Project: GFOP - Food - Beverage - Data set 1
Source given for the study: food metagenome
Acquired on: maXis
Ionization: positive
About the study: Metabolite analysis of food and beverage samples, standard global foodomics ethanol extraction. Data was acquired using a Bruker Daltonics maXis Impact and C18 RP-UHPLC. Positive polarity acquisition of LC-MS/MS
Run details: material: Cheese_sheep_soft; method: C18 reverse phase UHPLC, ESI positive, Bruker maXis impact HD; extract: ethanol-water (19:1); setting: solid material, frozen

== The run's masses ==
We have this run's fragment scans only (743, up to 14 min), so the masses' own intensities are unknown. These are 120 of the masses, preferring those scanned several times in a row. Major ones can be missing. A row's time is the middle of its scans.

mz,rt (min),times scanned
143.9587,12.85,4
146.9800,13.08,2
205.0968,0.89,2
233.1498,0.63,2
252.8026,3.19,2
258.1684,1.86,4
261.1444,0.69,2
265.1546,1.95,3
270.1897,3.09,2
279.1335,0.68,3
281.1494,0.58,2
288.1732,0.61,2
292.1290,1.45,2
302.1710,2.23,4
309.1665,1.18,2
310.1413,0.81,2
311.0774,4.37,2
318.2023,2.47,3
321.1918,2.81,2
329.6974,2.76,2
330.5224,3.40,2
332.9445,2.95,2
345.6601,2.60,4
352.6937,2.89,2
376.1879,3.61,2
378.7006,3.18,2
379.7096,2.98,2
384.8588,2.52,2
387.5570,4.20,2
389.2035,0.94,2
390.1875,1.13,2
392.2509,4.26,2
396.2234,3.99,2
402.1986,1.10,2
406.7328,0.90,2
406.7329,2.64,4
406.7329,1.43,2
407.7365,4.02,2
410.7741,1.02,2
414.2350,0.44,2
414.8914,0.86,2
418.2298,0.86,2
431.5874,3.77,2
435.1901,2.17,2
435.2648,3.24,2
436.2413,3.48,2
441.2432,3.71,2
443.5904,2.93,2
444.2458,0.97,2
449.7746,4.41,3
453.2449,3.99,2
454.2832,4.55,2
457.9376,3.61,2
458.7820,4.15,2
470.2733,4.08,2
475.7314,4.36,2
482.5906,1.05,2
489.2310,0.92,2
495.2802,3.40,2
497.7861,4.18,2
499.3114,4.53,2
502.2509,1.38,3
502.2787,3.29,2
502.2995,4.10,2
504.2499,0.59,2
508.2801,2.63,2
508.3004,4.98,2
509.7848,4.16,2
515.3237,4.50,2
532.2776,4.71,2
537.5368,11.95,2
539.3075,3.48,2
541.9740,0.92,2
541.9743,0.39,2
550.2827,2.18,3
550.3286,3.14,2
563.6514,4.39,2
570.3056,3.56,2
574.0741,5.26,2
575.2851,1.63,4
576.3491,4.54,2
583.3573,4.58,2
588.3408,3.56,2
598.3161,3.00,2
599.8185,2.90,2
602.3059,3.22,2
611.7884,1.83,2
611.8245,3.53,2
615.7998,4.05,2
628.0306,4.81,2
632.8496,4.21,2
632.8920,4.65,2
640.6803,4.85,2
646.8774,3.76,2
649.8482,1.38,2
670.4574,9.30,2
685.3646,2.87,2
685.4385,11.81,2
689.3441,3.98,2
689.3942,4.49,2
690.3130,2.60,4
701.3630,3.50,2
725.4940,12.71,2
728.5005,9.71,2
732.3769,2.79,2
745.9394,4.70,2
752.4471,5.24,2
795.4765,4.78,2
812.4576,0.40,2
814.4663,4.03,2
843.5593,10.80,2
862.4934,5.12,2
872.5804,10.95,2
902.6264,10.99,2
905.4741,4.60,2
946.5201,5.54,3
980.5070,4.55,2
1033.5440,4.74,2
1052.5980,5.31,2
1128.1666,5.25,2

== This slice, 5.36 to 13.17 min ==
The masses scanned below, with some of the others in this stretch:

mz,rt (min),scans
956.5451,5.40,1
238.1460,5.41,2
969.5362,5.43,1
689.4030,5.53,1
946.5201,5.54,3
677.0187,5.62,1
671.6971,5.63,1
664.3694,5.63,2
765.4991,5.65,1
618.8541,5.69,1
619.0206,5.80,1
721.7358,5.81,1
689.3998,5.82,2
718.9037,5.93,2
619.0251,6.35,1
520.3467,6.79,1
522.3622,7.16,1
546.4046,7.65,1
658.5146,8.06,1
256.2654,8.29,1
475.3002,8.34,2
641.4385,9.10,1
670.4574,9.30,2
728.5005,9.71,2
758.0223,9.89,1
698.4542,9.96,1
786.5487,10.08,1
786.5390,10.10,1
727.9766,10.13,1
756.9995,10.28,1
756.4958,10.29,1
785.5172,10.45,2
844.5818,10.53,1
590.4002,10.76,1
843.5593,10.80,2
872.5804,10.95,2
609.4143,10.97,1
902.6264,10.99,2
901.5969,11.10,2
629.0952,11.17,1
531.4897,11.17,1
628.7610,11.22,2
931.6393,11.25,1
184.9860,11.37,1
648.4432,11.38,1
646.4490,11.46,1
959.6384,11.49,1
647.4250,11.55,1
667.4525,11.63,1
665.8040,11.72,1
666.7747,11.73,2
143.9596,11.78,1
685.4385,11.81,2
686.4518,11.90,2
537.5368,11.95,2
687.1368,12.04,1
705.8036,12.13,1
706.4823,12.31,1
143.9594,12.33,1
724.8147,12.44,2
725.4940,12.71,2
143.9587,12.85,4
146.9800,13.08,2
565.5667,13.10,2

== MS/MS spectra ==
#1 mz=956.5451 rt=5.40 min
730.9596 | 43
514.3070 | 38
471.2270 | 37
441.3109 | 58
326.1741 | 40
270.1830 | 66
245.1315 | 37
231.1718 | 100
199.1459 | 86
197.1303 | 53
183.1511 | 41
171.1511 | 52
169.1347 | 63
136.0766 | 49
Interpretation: Small ions: 136.0766 C8H10NO+. Commonly read as 136.0766 (tyrosine immonium), though other structures fit.

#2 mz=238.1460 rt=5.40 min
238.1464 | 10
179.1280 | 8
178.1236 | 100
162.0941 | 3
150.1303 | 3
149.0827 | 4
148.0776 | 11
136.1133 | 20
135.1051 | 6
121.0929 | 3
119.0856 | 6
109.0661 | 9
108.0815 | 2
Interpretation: Losses from the precursor: C2H4O2 to 178.1236.

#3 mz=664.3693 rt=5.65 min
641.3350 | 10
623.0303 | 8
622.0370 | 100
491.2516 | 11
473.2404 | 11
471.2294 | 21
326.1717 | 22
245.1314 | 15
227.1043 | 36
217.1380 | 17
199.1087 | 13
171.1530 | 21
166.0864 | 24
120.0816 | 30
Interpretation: Small ions: 120.0816 C8H10N+. Commonly read as 120.0816 (phenylalanine immonium), though other structures fit.

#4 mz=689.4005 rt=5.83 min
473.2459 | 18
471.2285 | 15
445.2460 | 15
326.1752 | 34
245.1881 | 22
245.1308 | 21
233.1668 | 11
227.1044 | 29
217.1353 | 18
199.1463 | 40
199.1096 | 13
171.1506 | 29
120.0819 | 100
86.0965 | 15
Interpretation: Small ions: 86.0965 C5H12N+. Commonly read as 86.0965 (leucine or isoleucine immonium), though other structures fit.

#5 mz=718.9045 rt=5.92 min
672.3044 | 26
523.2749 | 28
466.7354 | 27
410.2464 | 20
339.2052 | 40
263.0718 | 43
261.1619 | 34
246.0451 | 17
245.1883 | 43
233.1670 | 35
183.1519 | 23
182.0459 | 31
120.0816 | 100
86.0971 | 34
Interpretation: Small ions: 120.0816 C8H10N+, 86.0971 C5H12N+. Commonly read as 120.0816 (phenylalanine immonium), 86.0971 (leucine or isoleucine immonium), though other structures fit.

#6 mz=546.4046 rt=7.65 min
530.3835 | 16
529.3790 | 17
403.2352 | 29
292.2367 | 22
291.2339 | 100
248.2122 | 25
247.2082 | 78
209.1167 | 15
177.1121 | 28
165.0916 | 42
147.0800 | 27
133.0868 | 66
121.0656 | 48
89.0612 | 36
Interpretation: Losses from the precursor: NH3 to 529.3790. Small ions: 165.0916 C10H13O2+, 121.0656 C8H9O+.

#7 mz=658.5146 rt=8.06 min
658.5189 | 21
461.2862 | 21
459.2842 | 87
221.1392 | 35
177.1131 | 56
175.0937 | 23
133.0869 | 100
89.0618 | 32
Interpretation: Best ion formula, uncertain: C33H72NO11+. This scan alone may not settle the call.

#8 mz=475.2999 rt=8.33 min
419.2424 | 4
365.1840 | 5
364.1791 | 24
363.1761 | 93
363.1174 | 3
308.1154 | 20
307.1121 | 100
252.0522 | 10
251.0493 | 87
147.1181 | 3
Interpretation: Best ion formula, uncertain: C28H44O4P+. This scan alone may not settle the call.

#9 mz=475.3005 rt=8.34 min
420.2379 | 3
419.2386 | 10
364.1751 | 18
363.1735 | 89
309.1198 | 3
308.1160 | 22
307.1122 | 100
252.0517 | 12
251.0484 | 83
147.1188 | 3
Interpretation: Losses from the precursor: C4H8 to 419.2386. Likely formula C28H43O4P ([M+H]+, ion C28H44O4P+).

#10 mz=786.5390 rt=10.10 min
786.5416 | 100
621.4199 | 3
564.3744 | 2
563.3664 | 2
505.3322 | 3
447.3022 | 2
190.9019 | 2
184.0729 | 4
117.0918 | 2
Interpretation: Best ion formula, uncertain: C44H78NNaO7P+. Another ion of the same compound would help confirm this. Estimated probability 0.77.

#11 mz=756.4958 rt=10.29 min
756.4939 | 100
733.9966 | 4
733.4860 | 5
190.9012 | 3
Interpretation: Best ion formula, uncertain: C44H71NO7P+. This scan alone may not settle the call.

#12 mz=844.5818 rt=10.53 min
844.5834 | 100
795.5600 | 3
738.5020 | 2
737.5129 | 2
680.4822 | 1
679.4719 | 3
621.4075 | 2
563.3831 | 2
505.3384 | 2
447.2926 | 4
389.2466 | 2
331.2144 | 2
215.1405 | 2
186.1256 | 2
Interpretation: Best ion formula, uncertain: C49H83NO8P+. This scan alone may not settle the call. Estimated probability 0.73.

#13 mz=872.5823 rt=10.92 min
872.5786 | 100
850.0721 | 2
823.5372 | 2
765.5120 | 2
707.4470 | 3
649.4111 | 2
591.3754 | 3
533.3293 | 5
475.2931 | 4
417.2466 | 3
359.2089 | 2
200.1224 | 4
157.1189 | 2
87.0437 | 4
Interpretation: Best ion formula, uncertain: C50H83NO9P+. This scan alone may not settle the call.

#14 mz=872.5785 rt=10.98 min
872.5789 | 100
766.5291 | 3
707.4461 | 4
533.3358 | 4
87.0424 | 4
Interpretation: Best ion formula, uncertain: C50H83NO9P+. This scan alone may not settle the call.

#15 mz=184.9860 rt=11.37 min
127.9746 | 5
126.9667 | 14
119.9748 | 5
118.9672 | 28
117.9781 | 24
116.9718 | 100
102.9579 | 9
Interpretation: Reads as inorganic or metal-containing ion. Estimated probability 0.80.

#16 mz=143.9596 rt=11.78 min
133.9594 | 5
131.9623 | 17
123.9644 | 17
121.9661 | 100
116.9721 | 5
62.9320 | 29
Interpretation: Reads as inorganic or metal-containing ion. Estimated probability 0.80.

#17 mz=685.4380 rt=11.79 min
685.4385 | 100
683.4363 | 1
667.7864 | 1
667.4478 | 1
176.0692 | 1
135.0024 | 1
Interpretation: Ion formula C42H63NaO4P+; adduct and structure open. Another ion of the same compound would help confirm this.

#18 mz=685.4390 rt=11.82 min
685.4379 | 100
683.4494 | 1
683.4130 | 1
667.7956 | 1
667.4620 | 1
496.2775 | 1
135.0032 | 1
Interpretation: Best ion formula, uncertain: C42H63NaO4P+. Another ion of the same compound would help confirm this.

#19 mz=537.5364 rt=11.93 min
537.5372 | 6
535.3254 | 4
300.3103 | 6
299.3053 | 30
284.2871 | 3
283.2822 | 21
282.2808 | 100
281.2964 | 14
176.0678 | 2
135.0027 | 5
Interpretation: Best ion formula, uncertain: C34H69N2O2+. This scan alone may not settle the call.

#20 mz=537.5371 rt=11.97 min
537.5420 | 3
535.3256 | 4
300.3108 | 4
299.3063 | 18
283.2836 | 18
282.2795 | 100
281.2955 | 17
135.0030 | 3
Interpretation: Tentatively N-[2-(hexadecanoylamino)ethyl]hexadecanamide, CCCCCCCCCCCCCCCC(=O)NCCNC(=O)CCCCCCCCCCCCCCC or a related isomer (C34H68N2O2, [M+H]+). Estimated probability 0.68.

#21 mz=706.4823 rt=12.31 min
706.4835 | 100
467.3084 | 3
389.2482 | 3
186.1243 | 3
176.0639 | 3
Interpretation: Best ion formula, uncertain: C37H71NO9P+. The selected precursor is its M+2 isotope peak.

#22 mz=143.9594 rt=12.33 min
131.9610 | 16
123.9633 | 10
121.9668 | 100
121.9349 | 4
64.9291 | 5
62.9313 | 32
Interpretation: Reads as inorganic or metal-containing ion. Estimated probability 0.80.

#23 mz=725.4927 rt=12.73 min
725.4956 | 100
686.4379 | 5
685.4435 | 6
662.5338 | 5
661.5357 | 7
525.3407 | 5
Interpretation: Best ion formula, uncertain: C39H73NaO8P+. The selected precursor is its M+2 isotope peak.

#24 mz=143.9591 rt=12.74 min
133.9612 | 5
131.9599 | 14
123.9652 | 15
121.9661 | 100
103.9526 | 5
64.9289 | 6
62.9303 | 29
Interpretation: Reads as inorganic or metal-containing ion. Estimated probability 0.80.

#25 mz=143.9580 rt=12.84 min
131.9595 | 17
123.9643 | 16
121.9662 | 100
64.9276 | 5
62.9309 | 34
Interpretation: Reads as inorganic or metal-containing ion. Estimated probability 0.80.

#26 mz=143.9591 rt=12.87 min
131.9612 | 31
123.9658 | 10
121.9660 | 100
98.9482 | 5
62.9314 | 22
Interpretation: Reads as inorganic or metal-containing ion. Estimated probability 0.80.

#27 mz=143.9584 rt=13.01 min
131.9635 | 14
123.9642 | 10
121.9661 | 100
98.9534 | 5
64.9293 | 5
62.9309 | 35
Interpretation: Reads as inorganic or metal-containing ion. Estimated probability 0.80.

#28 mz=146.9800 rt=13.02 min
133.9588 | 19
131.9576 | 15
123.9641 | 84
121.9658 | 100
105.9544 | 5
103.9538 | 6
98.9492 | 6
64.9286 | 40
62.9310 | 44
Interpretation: Reads as inorganic or metal-containing ion. Estimated probability 0.80.

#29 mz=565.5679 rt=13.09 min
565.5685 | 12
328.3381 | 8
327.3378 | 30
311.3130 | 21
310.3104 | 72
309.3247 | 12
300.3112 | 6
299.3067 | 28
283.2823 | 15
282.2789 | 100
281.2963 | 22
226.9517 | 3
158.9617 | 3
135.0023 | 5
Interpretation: Tentatively N-[2-(hexadecanoylamino)ethyl]octadecanamide, CCCCCCCCCCCCCCCCCC(=O)NCCNC(=O)CCCCCCCCCCCCCCC or a related isomer (C36H72N2O2, [M+H]+). Estimated probability 0.64. Class: Fatty Acyls.

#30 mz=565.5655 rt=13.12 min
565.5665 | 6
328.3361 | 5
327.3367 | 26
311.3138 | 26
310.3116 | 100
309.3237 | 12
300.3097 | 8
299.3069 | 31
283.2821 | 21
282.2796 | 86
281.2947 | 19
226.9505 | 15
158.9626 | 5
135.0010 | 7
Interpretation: Tentatively N-[2-(hexadecanoylamino)ethyl]octadecanamide, CCCCCCCCCCCCCCCCCC(=O)NCCNC(=O)CCCCCCCCCCCCCCC or a related isomer (C36H72N2O2, [M+H]+). Estimated probability 0.63.

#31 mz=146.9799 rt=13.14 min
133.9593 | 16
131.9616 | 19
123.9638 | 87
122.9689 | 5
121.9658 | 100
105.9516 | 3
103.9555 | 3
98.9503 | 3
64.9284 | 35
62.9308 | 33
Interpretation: Reads as inorganic or metal-containing ion. Estimated probability 0.80.

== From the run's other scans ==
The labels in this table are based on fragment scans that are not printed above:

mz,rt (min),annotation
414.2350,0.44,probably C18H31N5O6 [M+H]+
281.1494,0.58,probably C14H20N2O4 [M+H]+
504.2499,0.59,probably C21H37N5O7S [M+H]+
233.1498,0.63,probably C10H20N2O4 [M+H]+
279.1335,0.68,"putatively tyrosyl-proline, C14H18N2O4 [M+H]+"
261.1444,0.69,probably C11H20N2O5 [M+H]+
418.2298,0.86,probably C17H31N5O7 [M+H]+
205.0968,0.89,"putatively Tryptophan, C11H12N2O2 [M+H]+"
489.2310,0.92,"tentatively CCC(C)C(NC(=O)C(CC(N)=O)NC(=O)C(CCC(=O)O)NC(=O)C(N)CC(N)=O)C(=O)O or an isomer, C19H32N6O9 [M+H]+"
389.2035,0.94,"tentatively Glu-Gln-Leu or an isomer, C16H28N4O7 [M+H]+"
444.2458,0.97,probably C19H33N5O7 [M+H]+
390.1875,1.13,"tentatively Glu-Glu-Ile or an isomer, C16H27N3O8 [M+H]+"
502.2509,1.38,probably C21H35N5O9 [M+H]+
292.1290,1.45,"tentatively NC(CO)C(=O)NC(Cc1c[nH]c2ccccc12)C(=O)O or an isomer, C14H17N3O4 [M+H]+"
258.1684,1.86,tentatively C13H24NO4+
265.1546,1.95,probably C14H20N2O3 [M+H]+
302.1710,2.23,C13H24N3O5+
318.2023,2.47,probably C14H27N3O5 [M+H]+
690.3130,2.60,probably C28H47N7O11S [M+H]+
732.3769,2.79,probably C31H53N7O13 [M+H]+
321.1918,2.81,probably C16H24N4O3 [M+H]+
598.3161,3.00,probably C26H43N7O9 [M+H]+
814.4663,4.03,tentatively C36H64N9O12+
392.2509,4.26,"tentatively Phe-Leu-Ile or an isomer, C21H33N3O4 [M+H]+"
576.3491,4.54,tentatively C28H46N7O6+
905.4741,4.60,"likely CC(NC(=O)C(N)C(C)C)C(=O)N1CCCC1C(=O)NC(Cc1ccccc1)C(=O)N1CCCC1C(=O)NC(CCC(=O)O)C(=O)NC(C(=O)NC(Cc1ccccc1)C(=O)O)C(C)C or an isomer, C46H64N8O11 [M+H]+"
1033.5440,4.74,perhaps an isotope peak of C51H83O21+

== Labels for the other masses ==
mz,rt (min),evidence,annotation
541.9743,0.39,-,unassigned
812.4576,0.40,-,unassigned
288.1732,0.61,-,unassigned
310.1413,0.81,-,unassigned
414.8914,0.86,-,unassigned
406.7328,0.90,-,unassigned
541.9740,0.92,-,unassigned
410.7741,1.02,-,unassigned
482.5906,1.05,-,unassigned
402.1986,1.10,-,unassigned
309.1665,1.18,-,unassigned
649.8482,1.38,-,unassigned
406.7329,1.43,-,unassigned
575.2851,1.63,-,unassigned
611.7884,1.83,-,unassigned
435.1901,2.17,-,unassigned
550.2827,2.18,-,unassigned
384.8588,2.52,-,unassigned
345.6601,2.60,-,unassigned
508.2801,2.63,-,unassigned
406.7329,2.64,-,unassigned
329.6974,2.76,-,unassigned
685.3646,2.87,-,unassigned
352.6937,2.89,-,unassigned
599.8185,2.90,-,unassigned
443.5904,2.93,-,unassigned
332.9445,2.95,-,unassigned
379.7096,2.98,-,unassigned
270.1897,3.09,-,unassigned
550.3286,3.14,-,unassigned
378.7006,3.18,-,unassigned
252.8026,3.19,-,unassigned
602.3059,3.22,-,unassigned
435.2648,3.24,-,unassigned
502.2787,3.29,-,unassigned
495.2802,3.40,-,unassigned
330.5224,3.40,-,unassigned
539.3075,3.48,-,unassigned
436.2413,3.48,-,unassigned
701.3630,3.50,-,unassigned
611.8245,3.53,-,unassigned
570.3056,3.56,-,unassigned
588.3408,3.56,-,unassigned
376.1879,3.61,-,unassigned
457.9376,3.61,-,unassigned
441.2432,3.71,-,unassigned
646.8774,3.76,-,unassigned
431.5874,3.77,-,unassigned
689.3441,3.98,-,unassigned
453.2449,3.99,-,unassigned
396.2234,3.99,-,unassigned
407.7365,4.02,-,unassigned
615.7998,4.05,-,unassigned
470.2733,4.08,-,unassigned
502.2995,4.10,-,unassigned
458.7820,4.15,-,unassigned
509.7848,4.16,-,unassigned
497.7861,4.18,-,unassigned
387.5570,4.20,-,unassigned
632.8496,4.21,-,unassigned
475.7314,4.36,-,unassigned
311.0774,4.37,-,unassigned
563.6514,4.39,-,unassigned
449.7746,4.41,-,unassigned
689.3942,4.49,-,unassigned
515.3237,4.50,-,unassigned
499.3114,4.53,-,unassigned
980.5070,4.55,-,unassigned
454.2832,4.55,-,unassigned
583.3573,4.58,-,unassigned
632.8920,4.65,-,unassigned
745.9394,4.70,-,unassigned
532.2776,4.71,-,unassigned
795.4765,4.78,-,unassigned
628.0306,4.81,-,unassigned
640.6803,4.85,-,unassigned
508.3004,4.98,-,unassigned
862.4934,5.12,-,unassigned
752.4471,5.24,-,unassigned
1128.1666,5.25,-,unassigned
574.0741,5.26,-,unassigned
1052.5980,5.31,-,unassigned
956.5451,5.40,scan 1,unassigned
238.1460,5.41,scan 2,unassigned
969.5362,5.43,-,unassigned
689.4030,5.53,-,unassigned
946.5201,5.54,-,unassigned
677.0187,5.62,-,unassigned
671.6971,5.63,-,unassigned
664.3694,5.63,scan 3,unassigned
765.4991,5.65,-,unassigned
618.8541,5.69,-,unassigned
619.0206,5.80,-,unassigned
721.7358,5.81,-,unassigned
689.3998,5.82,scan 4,unassigned
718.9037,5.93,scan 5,unassigned
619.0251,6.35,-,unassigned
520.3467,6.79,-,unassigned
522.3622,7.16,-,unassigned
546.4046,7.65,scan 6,unassigned
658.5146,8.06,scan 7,tentatively C33H72NO11+
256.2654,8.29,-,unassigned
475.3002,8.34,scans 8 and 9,probably C28H43O4P [M+H]+
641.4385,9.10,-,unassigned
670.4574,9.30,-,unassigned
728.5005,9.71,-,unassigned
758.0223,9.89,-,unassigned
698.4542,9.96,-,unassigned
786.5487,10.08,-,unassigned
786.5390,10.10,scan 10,tentatively C44H78NNaO7P+
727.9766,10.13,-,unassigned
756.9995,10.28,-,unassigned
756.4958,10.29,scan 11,tentatively C44H71NO7P+
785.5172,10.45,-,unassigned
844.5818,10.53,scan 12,tentatively C49H83NO8P+
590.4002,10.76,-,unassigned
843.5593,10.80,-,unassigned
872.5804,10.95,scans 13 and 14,tentatively C50H83NO9P+
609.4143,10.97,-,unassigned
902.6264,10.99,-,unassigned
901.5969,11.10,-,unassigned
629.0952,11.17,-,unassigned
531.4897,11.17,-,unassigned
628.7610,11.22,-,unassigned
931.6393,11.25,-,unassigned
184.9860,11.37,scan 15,probably an inorganic or metal-containing ion
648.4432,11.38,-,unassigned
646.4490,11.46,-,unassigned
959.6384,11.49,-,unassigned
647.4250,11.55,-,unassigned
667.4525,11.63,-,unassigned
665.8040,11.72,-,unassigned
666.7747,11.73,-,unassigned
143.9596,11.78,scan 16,probably an inorganic or metal-containing ion
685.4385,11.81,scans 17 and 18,probably C42H63NaO4P+
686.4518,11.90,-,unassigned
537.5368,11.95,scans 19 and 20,"tentatively N-[2-(hexadecanoylamino)ethyl]hexadecanamide or an isomer, C34H68N2O2 [M+H]+, usually a lab contaminant"
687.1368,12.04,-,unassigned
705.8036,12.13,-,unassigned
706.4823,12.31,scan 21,perhaps an isotope peak of C37H71NO9P+
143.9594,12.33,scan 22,probably an inorganic or metal-containing ion
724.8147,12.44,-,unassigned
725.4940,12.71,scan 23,perhaps an isotope peak of C39H73NaO8P+
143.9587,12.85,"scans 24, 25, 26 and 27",probably an inorganic or metal-containing ion
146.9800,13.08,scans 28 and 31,probably an inorganic or metal-containing ion
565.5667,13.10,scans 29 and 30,"tentatively N-[2-(hexadecanoylamino)ethyl]octadecanamide or an isomer, C36H72N2O2 [M+H]+, usually a lab contaminant"